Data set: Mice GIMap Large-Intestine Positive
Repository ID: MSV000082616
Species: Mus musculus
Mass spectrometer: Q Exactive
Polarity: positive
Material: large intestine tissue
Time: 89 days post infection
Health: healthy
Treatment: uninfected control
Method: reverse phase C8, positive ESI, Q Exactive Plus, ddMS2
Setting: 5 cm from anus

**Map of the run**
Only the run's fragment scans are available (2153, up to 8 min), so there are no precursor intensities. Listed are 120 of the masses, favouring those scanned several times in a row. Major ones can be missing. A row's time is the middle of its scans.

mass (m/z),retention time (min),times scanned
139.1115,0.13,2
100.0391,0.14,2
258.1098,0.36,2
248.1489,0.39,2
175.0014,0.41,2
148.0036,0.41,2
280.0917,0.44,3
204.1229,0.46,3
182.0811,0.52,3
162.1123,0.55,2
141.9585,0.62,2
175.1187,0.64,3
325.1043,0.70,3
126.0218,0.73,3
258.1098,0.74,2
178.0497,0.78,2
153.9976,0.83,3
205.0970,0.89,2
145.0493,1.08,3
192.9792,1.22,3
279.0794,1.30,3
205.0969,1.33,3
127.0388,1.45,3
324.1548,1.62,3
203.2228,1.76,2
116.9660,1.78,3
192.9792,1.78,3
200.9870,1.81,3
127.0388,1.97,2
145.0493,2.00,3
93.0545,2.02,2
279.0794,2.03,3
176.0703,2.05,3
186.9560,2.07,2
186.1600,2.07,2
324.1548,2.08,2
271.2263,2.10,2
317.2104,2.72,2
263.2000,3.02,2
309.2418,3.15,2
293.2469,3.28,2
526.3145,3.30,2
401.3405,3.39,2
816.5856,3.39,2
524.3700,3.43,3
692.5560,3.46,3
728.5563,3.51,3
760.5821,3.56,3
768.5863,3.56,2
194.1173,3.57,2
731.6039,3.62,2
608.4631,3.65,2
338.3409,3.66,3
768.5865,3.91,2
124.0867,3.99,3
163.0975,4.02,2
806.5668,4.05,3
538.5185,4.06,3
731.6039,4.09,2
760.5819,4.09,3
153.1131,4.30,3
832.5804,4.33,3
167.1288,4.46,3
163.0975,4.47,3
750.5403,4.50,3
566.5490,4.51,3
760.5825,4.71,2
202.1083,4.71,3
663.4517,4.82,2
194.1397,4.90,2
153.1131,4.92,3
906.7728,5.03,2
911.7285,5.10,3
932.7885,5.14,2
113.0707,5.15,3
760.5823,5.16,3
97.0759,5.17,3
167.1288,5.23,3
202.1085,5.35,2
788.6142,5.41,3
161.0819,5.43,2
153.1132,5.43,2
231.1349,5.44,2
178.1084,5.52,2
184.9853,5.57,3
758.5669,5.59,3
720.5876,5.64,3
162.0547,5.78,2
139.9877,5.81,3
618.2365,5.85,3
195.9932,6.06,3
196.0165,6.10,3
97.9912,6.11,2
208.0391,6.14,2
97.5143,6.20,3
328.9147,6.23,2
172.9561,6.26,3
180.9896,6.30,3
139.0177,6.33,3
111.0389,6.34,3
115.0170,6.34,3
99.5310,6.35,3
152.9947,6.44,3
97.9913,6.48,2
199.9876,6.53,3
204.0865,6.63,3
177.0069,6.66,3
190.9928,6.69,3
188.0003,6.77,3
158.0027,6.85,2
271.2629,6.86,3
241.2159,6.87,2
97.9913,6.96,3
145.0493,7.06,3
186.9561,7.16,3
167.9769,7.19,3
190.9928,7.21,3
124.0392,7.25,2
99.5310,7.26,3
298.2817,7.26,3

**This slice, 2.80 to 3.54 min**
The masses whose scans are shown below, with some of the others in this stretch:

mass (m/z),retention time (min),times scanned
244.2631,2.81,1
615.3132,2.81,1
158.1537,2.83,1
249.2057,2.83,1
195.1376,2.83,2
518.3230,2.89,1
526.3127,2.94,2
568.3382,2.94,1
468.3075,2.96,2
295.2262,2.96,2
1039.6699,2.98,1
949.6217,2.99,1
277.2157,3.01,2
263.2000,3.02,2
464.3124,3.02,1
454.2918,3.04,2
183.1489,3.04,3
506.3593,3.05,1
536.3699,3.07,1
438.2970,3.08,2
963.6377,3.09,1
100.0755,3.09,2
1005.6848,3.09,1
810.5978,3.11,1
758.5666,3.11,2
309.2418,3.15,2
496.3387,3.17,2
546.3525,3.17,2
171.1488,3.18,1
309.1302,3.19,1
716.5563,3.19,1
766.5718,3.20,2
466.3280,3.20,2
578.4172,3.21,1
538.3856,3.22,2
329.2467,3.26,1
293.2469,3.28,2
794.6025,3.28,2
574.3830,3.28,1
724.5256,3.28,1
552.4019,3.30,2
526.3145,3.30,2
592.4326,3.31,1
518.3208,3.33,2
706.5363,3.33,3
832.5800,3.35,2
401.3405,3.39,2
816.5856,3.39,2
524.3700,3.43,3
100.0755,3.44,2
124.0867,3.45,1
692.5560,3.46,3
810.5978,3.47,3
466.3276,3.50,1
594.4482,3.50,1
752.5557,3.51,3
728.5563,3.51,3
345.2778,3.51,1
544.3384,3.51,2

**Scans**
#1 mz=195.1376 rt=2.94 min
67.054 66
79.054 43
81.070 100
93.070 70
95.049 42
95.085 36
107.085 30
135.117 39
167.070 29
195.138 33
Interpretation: Precursor ion composition C12H19O2+; no structure assigned.
Peak assignments:
67.054 C5H7+
79.054 C6H7+
81.070 C6H9+
93.070 C7H9+
95.049 C6H7O+
95.085 C7H11+
107.085 C8H11+ loss of C4H8O2
135.117 C10H15+ loss of C2H4O2
195.138 C12H19O2+ (precursor)

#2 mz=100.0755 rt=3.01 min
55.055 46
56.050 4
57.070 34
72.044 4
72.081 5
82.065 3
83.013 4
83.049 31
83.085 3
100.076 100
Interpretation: The ion is C5H10NO+. Confidence 1.00.
Peak assignments:
55.055 C4H7+ loss of CH3NO
56.050 C3H6N+ loss of C2H4O
57.070 C4H9+ loss of HNCO
72.044 C3H6NO+ loss of C2H4
72.081 C4H10N+ loss of CO
82.065 C5H8N+ loss of H2O
83.049 C5H7O+ loss of NH3
100.076 C5H10NO+ (precursor)

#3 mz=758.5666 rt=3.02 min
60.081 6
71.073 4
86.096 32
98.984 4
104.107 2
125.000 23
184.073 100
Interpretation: PC 34:2, C42H80NO8P, [M+H]+; phosphatidylcholine by its class-specific fragments. Sum composition; the individual chains are not resolved.
Peak assignments:
60.081 C3H10N+
86.096 C5H12N+
125.000 C2H6O4P+
184.073 C5H15NO4P+

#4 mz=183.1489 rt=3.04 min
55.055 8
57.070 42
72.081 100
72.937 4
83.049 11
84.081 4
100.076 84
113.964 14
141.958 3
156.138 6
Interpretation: The ion is C10H19N2O+. Confidence 1.00.
Peak assignments:
55.055 C4H7+
57.070 C4H9+
72.081 C4H10N+
83.049 C5H7O+
100.076 C5H10NO+ loss of C5H9N
156.138 C9H18NO+ loss of HCN

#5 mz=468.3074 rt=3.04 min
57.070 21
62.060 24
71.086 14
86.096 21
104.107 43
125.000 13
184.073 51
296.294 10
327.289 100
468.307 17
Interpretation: The ion is C22H47NO7P+. Confidence 1.00. Likely class: Glycerophospholipids.
Peak assignments:
57.070 C4H9+
62.060 C2H8NO+
71.086 C5H11+
86.096 C5H12N+
104.107 C5H14NO+
125.000 C2H6O4P+
184.073 C5H15NO4P+
296.294 C19H38NO+
327.289 C20H39O3+
468.307 C22H47NO7P+ (precursor)

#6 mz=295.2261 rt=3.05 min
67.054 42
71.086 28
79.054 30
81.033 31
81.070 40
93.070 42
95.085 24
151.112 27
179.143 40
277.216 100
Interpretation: The ion is C18H31O3+. Confidence 1.00.
Peak assignments:
67.054 C5H7+
71.086 C5H11+
79.054 C6H7+
81.033 C5H5O+
81.070 C6H9+
93.070 C7H9+
95.085 C7H11+
151.112 C10H15O+
179.143 C12H19O+
277.216 C18H29O2+ loss of H2O

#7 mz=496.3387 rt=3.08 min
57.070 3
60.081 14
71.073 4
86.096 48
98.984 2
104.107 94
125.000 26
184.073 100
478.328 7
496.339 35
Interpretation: Fragments are those of a lysophosphatidylcholine. Mass fits LPC 16:0, C24H50NO7P, as [M+H]+. The spectrum gives chain length, not branching or attachment site.
Peak assignments:
60.081 C3H10N+
86.096 C5H12N+
104.107 C5H14NO+
125.000 C2H6O4P+
184.073 C5H15NO4P+
478.328 C24H49NO6P+ loss of H2O
496.339 C24H51NO7P+ (precursor)

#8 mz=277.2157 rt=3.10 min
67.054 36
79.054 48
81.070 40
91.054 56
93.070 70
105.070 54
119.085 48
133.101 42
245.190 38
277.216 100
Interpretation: The ion is C18H29O2+. Confidence 1.00.
Peak assignments:
67.054 C5H7+
79.054 C6H7+
81.070 C6H9+
91.054 C7H7+
93.070 C7H9+
105.070 C8H9+
119.085 C9H11+
133.101 C10H13+
245.190 C17H25O+ loss of CH4O
277.216 C18H29O2+ (precursor)

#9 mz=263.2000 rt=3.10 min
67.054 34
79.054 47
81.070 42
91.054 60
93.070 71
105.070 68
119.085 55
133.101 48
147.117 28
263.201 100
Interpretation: The ion is C17H27O2+. Confidence 1.00.
Peak assignments:
67.054 C5H7+
79.054 C6H7+
81.070 C6H9+
91.054 C7H7+
93.070 C7H9+
105.070 C8H9+
119.085 C9H11+
133.101 C10H13+
147.117 C11H15+
263.201 C17H27O2+ (precursor)

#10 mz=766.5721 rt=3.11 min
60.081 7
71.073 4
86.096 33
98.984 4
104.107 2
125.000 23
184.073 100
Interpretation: Level 3: PC O-36:5 | C44H80NO7P | [M+H]+. Sum composition; the individual chains are not resolved.
Peak assignments:
60.081 C3H10N+
86.096 C5H12N+
98.984 H4O4P+
125.000 C2H6O4P+
184.073 C5H15NO4P+

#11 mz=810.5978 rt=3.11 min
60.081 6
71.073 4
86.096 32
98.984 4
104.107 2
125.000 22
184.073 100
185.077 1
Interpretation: [M+H]+ of PC 38:4, C46H84NO8P (rule-based lipid annotation).
Peak assignments:
60.081 C3H10N+
86.096 C5H12N+
125.000 C2H6O4P+
184.073 C5H15NO4P+

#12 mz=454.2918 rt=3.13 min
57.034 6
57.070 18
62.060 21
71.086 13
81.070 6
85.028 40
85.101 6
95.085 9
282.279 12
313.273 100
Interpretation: [M+H]+ of LPE 16:0, C21H44NO7P (rule-based lipid annotation). The spectrum gives chain length, not branching or attachment site.
Peak assignments:
57.034 C3H5O+
57.070 C4H9+
62.060 C2H8NO+
71.086 C5H11+
81.070 C6H9+
85.028 C4H5O2+
85.101 C6H13+
95.085 C7H11+
282.279 C18H36NO+
313.273 C19H37O3+

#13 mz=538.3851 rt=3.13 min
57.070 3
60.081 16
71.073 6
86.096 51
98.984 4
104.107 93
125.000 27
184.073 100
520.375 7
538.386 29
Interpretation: [M+H]+ of LPC 19:0, C27H56NO7P (rule-based lipid annotation). Branching and the place of the chain on the backbone are not determined.
Peak assignments:
60.081 C3H10N+
86.096 C5H12N+
104.107 C5H14NO+
125.000 C2H6O4P+
184.073 C5H15NO4P+
520.375 C27H55NO6P+ loss of H2O
538.386 C27H57NO7P+ (precursor)

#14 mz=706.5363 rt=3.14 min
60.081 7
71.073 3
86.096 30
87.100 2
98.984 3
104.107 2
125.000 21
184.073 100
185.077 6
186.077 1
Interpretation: PC 30:0, C38H76NO8P, [M+H]+; phosphatidylcholine by its class-specific fragments. Only the total of carbons and double bonds is known.
Peak assignments:
60.081 C3H10N+
86.096 C5H12N+
125.000 C2H6O4P+
184.073 C5H15NO4P+

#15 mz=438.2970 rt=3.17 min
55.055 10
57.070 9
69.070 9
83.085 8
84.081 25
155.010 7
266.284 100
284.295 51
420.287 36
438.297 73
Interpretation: Tentative: LPE O-16:1 (C21H44NO6P, [M+H]+). Class: ether lysophosphatidylethanolamine.
Peak assignments:
83.085 C6H11+
84.081 C5H10N+
155.010 C3H8O5P+
266.284 C18H36N+
284.295 C18H38NO+
420.287 C21H43NO5P+ loss of H2O
438.297 C21H45NO6P+ (precursor)

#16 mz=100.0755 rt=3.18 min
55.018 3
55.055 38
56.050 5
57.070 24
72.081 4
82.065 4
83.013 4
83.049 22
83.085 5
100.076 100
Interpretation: The ion is C5H10NO+. Confidence 1.00.
Peak assignments:
55.018 C3H3O+ loss of C2H7N
55.055 C4H7+ loss of CH3NO
56.050 C3H6N+ loss of C2H4O
57.070 C4H9+ loss of HNCO
72.081 C4H10N+ loss of CO
82.065 C5H8N+ loss of H2O
83.049 C5H7O+ loss of NH3
100.076 C5H10NO+ (precursor)

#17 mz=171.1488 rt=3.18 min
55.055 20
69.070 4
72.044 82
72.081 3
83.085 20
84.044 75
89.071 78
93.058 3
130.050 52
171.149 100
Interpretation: Ion C9H19N2O+, likely [M+H]+ of C9H18N2O; structure open. Confidence 0.91.
Peak assignments:
55.055 C4H7+
69.070 C5H9+
72.044 C3H6NO+ loss of C6H13N
83.085 C6H11+ loss of C3H8N2O
84.044 C4H6NO+ loss of C5H13N
89.071 C3H9N2O+ loss of C6H10
171.149 C9H19N2O+ (precursor)
Structure candidates for C9H18N2O [M+H]+, most likely first:
3-Cyclohexyl-1,1-dimethylurea, CN(C)C(=O)NC1CCCCC1 0.14
something else 0.86

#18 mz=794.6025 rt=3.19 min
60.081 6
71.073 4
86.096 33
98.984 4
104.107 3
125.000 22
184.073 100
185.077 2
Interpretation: Lipid: PC O-38:5 (C46H84NO7P, [M+H]+). Only the total of carbons and double bonds is known.
Peak assignments:
60.081 C3H10N+
86.096 C5H12N+
125.000 C2H6O4P+
184.073 C5H15NO4P+

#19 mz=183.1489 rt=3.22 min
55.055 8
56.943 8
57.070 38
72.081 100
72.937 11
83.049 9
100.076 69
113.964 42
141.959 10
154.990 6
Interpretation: The ion is C10H19N2O+. Confidence 1.00.
Peak assignments:
55.055 C4H7+
57.070 C4H9+
72.081 C4H10N+
83.049 C5H7O+
100.076 C5H10NO+ loss of C5H9N

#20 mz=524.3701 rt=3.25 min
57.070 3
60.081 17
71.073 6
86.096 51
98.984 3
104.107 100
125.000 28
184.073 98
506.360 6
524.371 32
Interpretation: Level 3: LPC 18:0 | C26H54NO7P | [M+H]+. The spectrum gives chain length, not branching or attachment site.
Peak assignments:
60.081 C3H10N+
86.096 C5H12N+
104.107 C5H14NO+
125.000 C2H6O4P+
184.073 C5H15NO4P+
506.360 C26H53NO6P+ loss of H2O
524.371 C26H55NO7P+ (precursor)

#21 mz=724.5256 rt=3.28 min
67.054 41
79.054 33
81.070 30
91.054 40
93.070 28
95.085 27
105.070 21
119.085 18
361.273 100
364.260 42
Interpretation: The ion is C41H75NO7P+. Confidence 1.00. Likely class: Glycerophospholipids.
Peak assignments:
67.054 C5H7+
79.054 C6H7+
81.070 C6H9+
91.054 C7H7+
93.070 C7H9+
95.085 C7H11+
105.070 C8H9+
119.085 C9H11+
361.273 C23H37O3+
364.260 C18H39NO4P+

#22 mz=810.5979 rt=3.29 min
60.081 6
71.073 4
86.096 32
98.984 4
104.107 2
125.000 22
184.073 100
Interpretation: PC 38:4, C46H84NO8P, [M+H]+; phosphatidylcholine by its class-specific fragments. Only the total of carbons and double bonds is known.
Peak assignments:
60.081 C3H10N+
86.096 C5H12N+
98.984 H4O4P+
125.000 C2H6O4P+
184.073 C5H15NO4P+

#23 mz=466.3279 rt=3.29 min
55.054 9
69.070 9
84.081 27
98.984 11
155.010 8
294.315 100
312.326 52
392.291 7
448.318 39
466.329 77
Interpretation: Ion C23H49NO6P+, likely [M+H]+ of C23H48NO6P; structure open. Confidence 0.97. Likely class: Glycerophospholipids.
Peak assignments:
55.054 C4H7+
69.070 C5H9+
84.081 C5H10N+
98.984 H4O4P+
155.010 C3H8O5P+
294.315 C20H40N+
312.326 C20H42NO+
392.291 C20H43NO4P+ loss of C3H6O2
448.318 C23H47NO5P+ loss of H2O
466.329 C23H49NO6P+ (precursor)

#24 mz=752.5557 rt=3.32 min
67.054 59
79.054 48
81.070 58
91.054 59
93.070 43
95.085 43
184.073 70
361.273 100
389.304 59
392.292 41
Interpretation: The ion is C43H79NO7P+. Confidence 0.97. Likely class: Glycerophospholipids.
Peak assignments:
67.054 C5H7+
79.054 C6H7+
81.070 C6H9+
91.054 C7H7+
93.070 C7H9+
95.085 C7H11+
184.073 C5H15NO4P+
361.273 C23H37O3+
389.304 C25H41O3+
392.292 C20H43NO4P+

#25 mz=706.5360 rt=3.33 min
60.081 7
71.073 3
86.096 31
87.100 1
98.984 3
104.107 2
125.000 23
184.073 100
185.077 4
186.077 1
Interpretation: phosphatidylcholine; PC 30:0; C38H76NO8P; [M+H]+. Sum composition; the individual chains are not resolved.
Peak assignments:
60.081 C3H10N+
86.096 C5H12N+
125.000 C2H6O4P+
184.073 C5H15NO4P+

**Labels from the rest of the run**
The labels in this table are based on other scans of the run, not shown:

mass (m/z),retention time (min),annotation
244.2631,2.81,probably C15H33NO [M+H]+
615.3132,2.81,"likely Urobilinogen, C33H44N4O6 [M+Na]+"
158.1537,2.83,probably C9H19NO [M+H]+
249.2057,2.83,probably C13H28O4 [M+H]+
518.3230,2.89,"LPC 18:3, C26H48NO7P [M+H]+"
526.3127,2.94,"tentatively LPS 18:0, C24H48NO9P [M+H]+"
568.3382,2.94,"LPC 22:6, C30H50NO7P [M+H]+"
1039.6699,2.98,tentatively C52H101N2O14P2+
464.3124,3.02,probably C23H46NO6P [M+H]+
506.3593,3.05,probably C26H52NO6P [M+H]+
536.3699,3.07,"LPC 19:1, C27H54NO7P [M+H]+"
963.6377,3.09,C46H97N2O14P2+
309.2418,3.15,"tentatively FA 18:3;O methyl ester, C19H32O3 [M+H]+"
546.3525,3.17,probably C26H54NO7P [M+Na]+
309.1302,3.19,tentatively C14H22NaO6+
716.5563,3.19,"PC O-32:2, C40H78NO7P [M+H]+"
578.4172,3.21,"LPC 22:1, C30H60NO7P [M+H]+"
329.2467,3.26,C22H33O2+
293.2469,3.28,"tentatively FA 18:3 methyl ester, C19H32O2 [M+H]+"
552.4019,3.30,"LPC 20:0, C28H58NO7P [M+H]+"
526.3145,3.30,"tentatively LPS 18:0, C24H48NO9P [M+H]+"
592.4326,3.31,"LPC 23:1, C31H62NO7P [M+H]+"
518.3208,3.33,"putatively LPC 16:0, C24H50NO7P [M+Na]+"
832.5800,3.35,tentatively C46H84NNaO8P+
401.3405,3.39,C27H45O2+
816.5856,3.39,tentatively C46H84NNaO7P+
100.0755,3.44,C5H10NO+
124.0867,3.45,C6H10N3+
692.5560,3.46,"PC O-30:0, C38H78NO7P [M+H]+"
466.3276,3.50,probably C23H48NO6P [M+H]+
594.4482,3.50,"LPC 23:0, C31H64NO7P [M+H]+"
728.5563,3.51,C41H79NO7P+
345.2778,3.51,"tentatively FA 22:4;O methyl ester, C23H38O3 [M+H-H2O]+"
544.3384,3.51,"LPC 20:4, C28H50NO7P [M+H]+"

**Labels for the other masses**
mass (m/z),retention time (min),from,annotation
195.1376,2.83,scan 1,C12H19O2+
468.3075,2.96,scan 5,C22H47NO7P+
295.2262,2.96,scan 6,C18H31O3+
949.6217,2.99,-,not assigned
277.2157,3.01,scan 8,C18H29O2+
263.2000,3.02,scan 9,C17H27O2+
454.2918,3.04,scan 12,"LPE 16:0, C21H44NO7P [M+H]+"
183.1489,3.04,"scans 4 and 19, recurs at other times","C10H19N2O+ (perhaps background, or a peak's tail)"
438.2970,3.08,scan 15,"tentatively LPE O-16:1 or an isomer, C21H44NO6P [M+H]+"
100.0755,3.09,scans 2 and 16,C5H10NO+
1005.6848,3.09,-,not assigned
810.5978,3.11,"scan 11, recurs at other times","PC 38:4, C46H84NO8P [M+H]+ (perhaps background, or a peak's tail)"
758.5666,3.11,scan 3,"PC 34:2, C42H80NO8P [M+H]+"
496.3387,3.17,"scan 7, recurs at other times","LPC 16:0, C24H50NO7P [M+H]+ (perhaps background, or a peak's tail)"
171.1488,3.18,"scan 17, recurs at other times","probably C9H18N2O [M+H]+ (perhaps background, or a peak's tail)"
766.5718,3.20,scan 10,"PC O-36:5, C44H80NO7P [M+H]+"
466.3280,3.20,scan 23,probably C23H48NO6P [M+H]+
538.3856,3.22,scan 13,"LPC 19:0, C27H56NO7P [M+H]+"
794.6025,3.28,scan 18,"PC O-38:5, C46H84NO7P [M+H]+"
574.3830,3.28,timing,probably [M+Na]+ of the molecule that gives 552.4019 (LPC 20:0)
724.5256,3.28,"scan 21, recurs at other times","C41H75NO7P+ (perhaps background, or a peak's tail)"
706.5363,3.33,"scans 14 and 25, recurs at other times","PC 30:0, C38H76NO8P [M+H]+ (perhaps background, or a peak's tail)"
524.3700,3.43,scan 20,"LPC 18:0, C26H54NO7P [M+H]+"
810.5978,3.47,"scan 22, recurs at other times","PC 38:4, C46H84NO8P [M+H]+ (perhaps background, or a peak's tail)"
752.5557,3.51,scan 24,C43H79NO7P+

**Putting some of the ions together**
- At 3.30 min, 2 masses probably come from one molecule, LPC 20:0 (C28H58NO7P): 552.4019 [M+H]+ and 574.3830 [M+Na]+.